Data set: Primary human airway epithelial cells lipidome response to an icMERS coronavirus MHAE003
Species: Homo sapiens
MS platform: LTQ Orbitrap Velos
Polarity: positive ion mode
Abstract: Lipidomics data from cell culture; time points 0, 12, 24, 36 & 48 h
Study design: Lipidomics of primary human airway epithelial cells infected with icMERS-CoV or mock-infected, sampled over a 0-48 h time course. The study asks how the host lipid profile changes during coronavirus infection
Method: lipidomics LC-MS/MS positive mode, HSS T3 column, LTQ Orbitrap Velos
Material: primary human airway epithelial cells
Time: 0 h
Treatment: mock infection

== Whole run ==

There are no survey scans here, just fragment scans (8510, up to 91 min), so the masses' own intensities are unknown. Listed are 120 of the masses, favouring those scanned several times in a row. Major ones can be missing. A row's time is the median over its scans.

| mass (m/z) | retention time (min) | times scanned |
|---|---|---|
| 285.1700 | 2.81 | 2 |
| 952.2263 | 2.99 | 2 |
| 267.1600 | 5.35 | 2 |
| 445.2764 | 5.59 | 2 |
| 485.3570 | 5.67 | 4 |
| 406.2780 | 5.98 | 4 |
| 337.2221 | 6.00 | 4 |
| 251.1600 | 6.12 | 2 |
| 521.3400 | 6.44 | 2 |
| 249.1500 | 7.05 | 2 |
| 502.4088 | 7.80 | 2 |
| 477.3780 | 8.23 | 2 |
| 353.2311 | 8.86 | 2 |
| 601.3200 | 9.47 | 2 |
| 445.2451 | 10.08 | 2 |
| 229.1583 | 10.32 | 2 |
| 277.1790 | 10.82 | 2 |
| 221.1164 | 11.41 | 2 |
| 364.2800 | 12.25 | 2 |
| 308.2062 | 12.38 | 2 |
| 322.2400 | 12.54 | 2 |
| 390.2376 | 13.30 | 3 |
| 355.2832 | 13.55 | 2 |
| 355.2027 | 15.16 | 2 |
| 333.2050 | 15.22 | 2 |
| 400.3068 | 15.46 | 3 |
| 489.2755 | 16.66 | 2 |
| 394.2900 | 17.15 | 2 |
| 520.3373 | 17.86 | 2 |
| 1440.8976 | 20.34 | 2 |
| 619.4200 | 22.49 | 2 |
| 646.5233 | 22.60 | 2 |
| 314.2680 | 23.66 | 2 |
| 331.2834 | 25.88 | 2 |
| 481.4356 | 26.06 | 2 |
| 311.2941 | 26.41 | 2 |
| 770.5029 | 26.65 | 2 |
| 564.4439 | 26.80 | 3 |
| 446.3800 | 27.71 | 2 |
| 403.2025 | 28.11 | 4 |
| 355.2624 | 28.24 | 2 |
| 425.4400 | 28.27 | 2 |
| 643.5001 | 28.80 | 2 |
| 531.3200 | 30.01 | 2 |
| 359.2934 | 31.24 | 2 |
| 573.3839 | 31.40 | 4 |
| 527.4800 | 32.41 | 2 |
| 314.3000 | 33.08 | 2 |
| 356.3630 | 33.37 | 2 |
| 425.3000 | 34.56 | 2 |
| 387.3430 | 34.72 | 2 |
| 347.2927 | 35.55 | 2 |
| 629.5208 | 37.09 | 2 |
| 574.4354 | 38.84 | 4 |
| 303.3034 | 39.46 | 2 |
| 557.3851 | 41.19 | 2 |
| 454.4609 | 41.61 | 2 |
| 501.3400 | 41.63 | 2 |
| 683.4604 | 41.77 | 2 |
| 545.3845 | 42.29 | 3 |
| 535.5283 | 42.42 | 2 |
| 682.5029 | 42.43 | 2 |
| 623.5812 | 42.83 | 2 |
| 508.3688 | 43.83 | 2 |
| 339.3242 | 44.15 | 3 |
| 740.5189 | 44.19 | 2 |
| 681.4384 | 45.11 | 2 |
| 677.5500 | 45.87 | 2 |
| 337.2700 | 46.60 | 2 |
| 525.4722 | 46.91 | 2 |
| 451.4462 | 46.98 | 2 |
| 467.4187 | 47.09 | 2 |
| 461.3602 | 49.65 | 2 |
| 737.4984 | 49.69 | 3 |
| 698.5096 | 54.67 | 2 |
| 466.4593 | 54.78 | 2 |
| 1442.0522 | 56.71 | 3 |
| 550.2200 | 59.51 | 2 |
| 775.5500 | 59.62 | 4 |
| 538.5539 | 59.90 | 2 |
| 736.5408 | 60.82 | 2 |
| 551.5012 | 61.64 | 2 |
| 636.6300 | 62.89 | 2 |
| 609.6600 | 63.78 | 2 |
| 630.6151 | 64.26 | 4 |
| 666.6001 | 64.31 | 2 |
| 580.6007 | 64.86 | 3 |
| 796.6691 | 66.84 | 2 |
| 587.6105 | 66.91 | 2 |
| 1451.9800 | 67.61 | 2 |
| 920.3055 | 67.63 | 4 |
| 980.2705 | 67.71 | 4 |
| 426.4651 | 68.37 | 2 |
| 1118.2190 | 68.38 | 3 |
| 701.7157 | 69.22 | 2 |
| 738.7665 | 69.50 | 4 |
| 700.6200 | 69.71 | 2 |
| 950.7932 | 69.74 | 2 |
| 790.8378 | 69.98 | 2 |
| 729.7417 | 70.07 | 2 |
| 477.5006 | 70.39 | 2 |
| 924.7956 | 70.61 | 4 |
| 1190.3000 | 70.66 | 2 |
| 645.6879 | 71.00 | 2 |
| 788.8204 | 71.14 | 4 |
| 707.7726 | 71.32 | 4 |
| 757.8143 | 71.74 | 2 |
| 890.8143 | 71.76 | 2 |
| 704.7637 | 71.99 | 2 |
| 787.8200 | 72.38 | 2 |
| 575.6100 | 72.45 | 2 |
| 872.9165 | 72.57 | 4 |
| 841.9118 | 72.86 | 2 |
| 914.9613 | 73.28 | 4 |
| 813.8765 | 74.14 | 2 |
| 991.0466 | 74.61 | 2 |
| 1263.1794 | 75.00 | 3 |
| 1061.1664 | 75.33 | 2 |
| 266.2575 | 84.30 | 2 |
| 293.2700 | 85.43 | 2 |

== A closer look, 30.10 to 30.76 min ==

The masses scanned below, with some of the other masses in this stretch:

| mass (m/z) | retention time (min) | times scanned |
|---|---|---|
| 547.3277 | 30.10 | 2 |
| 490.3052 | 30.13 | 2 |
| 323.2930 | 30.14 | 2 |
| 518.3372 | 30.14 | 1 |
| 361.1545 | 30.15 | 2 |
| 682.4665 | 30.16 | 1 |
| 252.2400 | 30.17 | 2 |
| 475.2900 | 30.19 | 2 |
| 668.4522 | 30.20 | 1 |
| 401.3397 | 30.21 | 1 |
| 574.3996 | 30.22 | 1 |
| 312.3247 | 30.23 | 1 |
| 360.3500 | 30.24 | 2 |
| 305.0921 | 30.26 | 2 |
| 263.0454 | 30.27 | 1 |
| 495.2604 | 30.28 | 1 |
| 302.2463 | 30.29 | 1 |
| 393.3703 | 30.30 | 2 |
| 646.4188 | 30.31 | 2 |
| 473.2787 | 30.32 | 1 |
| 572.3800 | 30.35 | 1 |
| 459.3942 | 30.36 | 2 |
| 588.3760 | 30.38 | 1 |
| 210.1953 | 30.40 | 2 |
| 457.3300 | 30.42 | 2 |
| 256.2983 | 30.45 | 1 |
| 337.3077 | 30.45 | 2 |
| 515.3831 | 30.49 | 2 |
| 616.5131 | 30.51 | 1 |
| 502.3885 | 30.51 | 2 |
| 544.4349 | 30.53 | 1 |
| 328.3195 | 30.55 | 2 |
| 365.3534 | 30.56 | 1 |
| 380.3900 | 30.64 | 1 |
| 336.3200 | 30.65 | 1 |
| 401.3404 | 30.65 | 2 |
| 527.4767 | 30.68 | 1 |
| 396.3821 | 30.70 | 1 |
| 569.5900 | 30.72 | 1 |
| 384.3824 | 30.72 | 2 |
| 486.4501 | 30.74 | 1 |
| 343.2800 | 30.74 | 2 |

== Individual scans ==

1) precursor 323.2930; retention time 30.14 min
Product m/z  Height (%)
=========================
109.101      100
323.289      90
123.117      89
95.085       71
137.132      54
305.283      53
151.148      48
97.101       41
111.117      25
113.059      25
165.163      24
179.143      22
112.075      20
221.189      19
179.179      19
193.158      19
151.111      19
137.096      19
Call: Losses from the precursor: H2O to 305.283. Small ions: 165.163 C12H21+, 151.148 C11H19+, 137.132 C10H17+, 123.117 C9H15+, 111.117 C8H15+, 109.101 C8H13+, 97.101 C7H13+, 95.085 C7H11+.

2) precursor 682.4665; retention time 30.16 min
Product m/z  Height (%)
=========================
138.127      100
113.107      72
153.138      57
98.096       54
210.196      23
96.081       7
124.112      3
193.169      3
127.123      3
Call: Small ions: 153.138 C9H17N2+, 138.127 C9H16N+, 113.107 C6H13N2+, 98.096 C6H12N+, 96.081 C6H10N+.

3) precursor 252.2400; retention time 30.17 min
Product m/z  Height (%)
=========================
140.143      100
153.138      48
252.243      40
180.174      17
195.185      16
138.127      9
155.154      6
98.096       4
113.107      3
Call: Ion C15H30N3+, likely [M+H]+ of C15H29N3; structure open. Confidence 0.98.
Peak formulas, by exact mass:
  98.096 C6H12N+
  138.127 C9H16N+
  140.143 C9H18N+
  153.138 C9H17N2+ (loss of C6H13N)
  155.154 C9H19N2+ (loss of C6H11N)
  180.174 C12H22N+ (loss of C3H8N2)
  195.185 C12H23N2+ (loss of C3H7N)
  252.243 C15H30N3+ precursor

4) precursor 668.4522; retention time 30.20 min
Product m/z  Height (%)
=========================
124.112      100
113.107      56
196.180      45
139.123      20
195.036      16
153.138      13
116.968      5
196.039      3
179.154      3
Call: Small ions: 153.138 C9H17N2+, 139.123 C8H15N2+, 124.112 C8H14N+, 113.107 C6H13N2+.

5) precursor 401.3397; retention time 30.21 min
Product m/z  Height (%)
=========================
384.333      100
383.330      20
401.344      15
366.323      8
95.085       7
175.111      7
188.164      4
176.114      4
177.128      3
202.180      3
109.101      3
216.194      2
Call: Composition C27H45O2+; not identified further. Much of the strong signal is not assigned to this ion.

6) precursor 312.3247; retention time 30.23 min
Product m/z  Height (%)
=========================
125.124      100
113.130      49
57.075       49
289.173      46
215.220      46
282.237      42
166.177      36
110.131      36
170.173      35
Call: Best ion formula, uncertain: C20H42NO+. A better scan would help confirm this. Much of the strong signal is not assigned to this ion.

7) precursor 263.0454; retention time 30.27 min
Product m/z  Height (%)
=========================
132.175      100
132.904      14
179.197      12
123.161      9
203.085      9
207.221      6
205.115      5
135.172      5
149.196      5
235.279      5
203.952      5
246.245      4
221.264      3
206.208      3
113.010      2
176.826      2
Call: Best ion formula, uncertain: C13H12O4P+. A better scan would help confirm this. Much of the strong signal is not assigned to this ion.

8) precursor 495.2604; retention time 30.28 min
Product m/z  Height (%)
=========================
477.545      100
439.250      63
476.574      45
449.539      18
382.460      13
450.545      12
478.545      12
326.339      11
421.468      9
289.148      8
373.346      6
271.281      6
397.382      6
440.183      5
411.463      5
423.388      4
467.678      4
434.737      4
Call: Best ion formula, uncertain: C28H41NaO4P+. This ion alone may not settle the call.

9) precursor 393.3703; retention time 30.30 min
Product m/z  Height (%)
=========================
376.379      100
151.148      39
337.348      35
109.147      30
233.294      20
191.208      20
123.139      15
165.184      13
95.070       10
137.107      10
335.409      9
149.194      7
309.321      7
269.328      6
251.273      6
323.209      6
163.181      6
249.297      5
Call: Small ions: 151.148 C11H19+, 137.107 C8H13N2+.

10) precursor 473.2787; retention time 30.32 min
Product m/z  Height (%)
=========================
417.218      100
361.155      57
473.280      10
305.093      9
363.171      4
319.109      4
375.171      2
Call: Ion C28H42O4P+, likely [M+H]+ of C28H41O4P; structure open. Confidence 0.92. Class: Organic phosphoric acids and derivatives.
Possible structures for C28H41O4P [M+H]+ (probability):
  49% CC(C)(C)c1cc2c(c(C(C)(C)C)c1)OP(=O)(O)Oc1c-2cc(C(C)(C)C)cc1C(C)(C)C
  3% CCCc1cc2c(c(C(C)(C)C)c1)OP(=O)(O)Oc1c(cc(CCC)cc1C(C)(C)C)CC2
  48% something else
Peak formulas, by exact mass:
  305.093 C16H18O4P+
  361.155 C20H26O4P+
  417.218 C24H34O4P+ (loss of C4H8)
  473.280 C28H42O4P+ precursor

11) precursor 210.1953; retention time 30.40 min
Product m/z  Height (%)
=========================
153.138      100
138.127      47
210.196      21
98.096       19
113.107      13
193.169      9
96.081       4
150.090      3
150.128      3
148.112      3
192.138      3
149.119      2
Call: Ion C12H24N3+, likely [M+H]+ of C12H23N3; structure open. Confidence 0.85.
Peak formulas, by exact mass:
  98.096 C6H12N+
  113.107 C6H13N2+ (loss of C6H11N)
  138.127 C9H16N+ (loss of C3H8N2)
  153.138 C9H17N2+ (loss of C3H7N)
  193.169 C12H21N2+ (loss of NH3)
  210.196 C12H24N3+ precursor

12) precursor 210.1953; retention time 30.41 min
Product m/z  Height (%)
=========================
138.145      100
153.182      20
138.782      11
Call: Composition C12H24N3+; not identified further. A better scan would help confirm this. Much of the strong signal is not assigned to this ion.

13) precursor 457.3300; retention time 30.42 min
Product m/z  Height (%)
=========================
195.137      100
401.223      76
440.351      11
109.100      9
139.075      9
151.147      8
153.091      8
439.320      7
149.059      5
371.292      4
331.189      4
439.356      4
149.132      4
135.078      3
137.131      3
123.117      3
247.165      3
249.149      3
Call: Best ion formula, uncertain: C29H45O4+. A better scan would help confirm this. Confidence 0.69.
Peak formulas, by exact mass:
  109.100 C8H13+
  139.075 C8H11O2+
  149.059 C9H9O2+
  151.147 C11H19+
  153.091 C9H13O2+
  195.137 C12H19O2+
  371.292 C25H39O2+ (loss of C4H6O2)
  439.320 C29H43O3+ (loss of H2O)

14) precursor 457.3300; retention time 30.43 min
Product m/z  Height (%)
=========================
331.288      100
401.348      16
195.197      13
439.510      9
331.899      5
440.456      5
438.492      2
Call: Best ion formula, uncertain: C29H45O4+. A better scan would help confirm this. Much of the strong signal is not assigned to this ion.

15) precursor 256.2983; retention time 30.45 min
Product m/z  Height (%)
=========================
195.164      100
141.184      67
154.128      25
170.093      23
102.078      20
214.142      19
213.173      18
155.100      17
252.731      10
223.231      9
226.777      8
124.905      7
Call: Best ion formula, uncertain: C17H38N+. Much of the strong signal is not assigned to this ion.

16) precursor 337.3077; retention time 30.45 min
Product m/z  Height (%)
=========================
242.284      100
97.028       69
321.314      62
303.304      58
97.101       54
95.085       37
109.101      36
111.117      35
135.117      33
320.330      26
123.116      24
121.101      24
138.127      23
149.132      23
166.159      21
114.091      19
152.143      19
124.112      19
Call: Small ions: 149.132 C11H17+, 135.117 C10H15+, 124.112 C8H14N+, 123.116 C9H15+, 121.101 C9H13+, 111.117 C8H15+, 109.101 C8H13+, 97.101 C7H13+, 95.085 C7H11+.

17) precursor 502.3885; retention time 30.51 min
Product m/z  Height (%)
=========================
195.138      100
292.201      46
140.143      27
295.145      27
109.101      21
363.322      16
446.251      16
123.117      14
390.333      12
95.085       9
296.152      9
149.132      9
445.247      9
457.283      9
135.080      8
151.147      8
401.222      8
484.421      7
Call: Tentative formulas, best first: C31H52NO4+ 0.50. If C31H52NO4+: fragment formulas: 390.333 C25H44NO2+, 195.138 C12H19O2+, 151.147 C11H19+, 149.132 C11H17+, 140.143 C9H18N+, 135.080 C9H11O+, 123.117 C9H15+, 109.101 C8H13+, 95.085 C7H11+.

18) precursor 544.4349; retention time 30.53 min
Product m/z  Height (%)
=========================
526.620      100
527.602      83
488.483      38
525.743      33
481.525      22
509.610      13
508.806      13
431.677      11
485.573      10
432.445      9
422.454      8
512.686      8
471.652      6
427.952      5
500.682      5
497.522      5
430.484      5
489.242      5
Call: Best ion formula, uncertain: C34H58NO4+. A better scan would help confirm this. Much of the strong signal is not assigned to this ion.

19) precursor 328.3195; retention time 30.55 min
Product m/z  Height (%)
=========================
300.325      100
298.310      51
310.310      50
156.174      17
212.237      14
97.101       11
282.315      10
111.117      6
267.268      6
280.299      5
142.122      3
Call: Composition C20H42NO2+; not identified further. Confidence 1.00.
Possible structures for C20H41NO2 [M+H]+ (probability):
  6% NAE 18:0, CCCCCCCCCCCCCCCCCC(=O)NCCO
  5% N,N-Dimethylsphingosine, CCCCCCCCCCCCCC=CC(O)C(CO)N(C)C
  3% 6-(tetradecylamino)hexanoic acid, CCCCCCCCCCCCCCNCCCCCC(=O)O
  86% something else
Peak formulas, by exact mass:
  97.101 C7H13+
  111.117 C8H15+
  156.174 C10H22N+
  212.237 C14H30N+
  267.268 C18H35O+ (loss of C2H7NO)
  280.299 C19H38N+ (loss of CH4O2)
  282.315 C19H40N+ (loss of CH2O2)
  298.310 C19H40NO+ (loss of CH2O)
  300.325 C19H42NO+ (loss of CO)
  310.310 C20H40NO+ (loss of H2O)

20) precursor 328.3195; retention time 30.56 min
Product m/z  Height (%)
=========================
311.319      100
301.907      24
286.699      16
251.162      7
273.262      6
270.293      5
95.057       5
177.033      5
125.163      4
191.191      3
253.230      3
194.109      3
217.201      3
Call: Composition C20H42NO2+; not identified further. Confidence 0.92.
Possible structures for C20H41NO2 [M+H]+ (probability):
  17% N,N-Dimethylsphingosine, CCCCCCCCCCCCCC=CC(O)C(CO)N(C)C
  83% something else

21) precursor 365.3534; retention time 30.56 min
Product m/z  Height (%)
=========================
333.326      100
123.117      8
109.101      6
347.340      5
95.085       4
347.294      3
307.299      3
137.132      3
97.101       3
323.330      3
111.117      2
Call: Tentative formulas, best first: C23H45N2O+ 0.60. Top candidate: [M+H]+ of C23H44N2O. If C23H45N2O+: peaks explained: 347.340 C23H43N2+, 333.326 C22H41N2+, 123.117 C9H15+, 109.101 C8H13+.

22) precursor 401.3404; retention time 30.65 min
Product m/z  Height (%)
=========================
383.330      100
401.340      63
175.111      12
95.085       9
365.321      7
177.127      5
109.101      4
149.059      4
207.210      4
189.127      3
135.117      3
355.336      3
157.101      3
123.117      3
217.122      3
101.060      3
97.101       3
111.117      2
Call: Composition C27H45O2+; not identified further. Confidence 1.00. Class: Steroids and steroid derivatives.
Peak formulas, by exact mass:
  95.085 C7H11+
  109.101 C8H13+
  175.111 C12H15O+
  177.127 C12H17O+
  365.321 C27H41+ (loss of 2 H2O)
  383.330 C27H43O+ (loss of H2O)
  401.340 C27H45O2+ precursor

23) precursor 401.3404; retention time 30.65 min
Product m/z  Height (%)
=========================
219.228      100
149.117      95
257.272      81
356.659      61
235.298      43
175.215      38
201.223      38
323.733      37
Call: Composition C27H45O2+; not identified further. A better scan would help confirm this. Much of the strong signal is not assigned to this ion.

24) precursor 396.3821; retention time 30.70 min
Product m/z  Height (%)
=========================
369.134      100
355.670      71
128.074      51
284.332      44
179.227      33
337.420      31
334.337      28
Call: Best ion formula, uncertain: C25H50NO2+. Much of the strong signal is not assigned to this ion.

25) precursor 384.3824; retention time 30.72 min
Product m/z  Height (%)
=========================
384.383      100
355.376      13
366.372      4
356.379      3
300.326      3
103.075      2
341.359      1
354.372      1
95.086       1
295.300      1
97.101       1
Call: Best ion formula, uncertain: C24H50NO2+.

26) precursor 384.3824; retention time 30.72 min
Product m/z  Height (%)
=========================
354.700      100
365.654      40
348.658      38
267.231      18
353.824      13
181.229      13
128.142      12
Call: Best ion formula, uncertain: C24H50NO2+. Much of the strong signal is not assigned to this ion.

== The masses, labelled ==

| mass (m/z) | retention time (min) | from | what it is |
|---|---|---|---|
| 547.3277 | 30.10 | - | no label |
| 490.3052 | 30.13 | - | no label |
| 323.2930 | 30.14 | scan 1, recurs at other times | no label (perhaps background, or a peak's tail) |
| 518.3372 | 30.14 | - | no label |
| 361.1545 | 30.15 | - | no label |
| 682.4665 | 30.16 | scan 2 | no label |
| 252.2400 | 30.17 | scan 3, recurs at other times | probably C15H29N3 [M+H]+ (perhaps background, or a peak's tail) |
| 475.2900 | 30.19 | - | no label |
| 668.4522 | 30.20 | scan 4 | no label |
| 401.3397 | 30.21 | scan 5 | probably C27H45O2+ (the spectrum may be mixed) |
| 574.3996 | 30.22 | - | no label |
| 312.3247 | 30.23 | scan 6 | tentatively C20H42NO+ (the spectrum may be mixed) |
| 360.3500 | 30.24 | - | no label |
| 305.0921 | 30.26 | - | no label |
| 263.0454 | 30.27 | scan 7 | tentatively C13H12O4P+ (the spectrum may be mixed) |
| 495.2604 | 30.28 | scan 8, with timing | probably [M+Na]+ of the molecule that gives 473.2787 (C28H41O4P) |
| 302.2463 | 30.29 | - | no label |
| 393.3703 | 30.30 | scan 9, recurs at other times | no label (perhaps background, or a peak's tail) |
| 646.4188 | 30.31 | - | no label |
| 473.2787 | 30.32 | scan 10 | probably C28H41O4P [M+H]+ |
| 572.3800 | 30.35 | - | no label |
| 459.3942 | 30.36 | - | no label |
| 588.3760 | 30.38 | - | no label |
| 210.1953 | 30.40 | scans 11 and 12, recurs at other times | probably C12H23N3 [M+H]+ (perhaps background, or a peak's tail) |
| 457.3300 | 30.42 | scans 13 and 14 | tentatively C29H45O4+ |
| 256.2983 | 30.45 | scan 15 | tentatively C17H38N+ (the spectrum may be mixed) |
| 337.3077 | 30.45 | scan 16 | no label |
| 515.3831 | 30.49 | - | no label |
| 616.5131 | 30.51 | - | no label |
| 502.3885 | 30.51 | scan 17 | no label |
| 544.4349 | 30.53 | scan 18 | tentatively C34H58NO4+ (the spectrum may be mixed) |
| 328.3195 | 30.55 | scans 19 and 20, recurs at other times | C20H42NO2+ (perhaps background, or a peak's tail) |
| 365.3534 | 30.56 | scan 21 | no label |
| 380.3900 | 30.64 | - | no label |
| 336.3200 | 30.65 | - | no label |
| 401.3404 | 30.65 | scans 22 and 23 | C27H45O2+ |
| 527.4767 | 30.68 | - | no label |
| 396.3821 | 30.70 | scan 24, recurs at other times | tentatively C25H50NO2+ (the spectrum may be mixed) (perhaps background, or a peak's tail) |
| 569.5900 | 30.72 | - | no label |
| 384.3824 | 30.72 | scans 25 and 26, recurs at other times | tentatively C24H50NO2+ (perhaps background, or a peak's tail) |
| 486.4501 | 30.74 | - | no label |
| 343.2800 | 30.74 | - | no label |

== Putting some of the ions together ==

- At 30.32 min, 2 masses probably come from one molecule, C28H41O4P: 473.2787 [M+H]+ and 495.2604 [M+Na]+.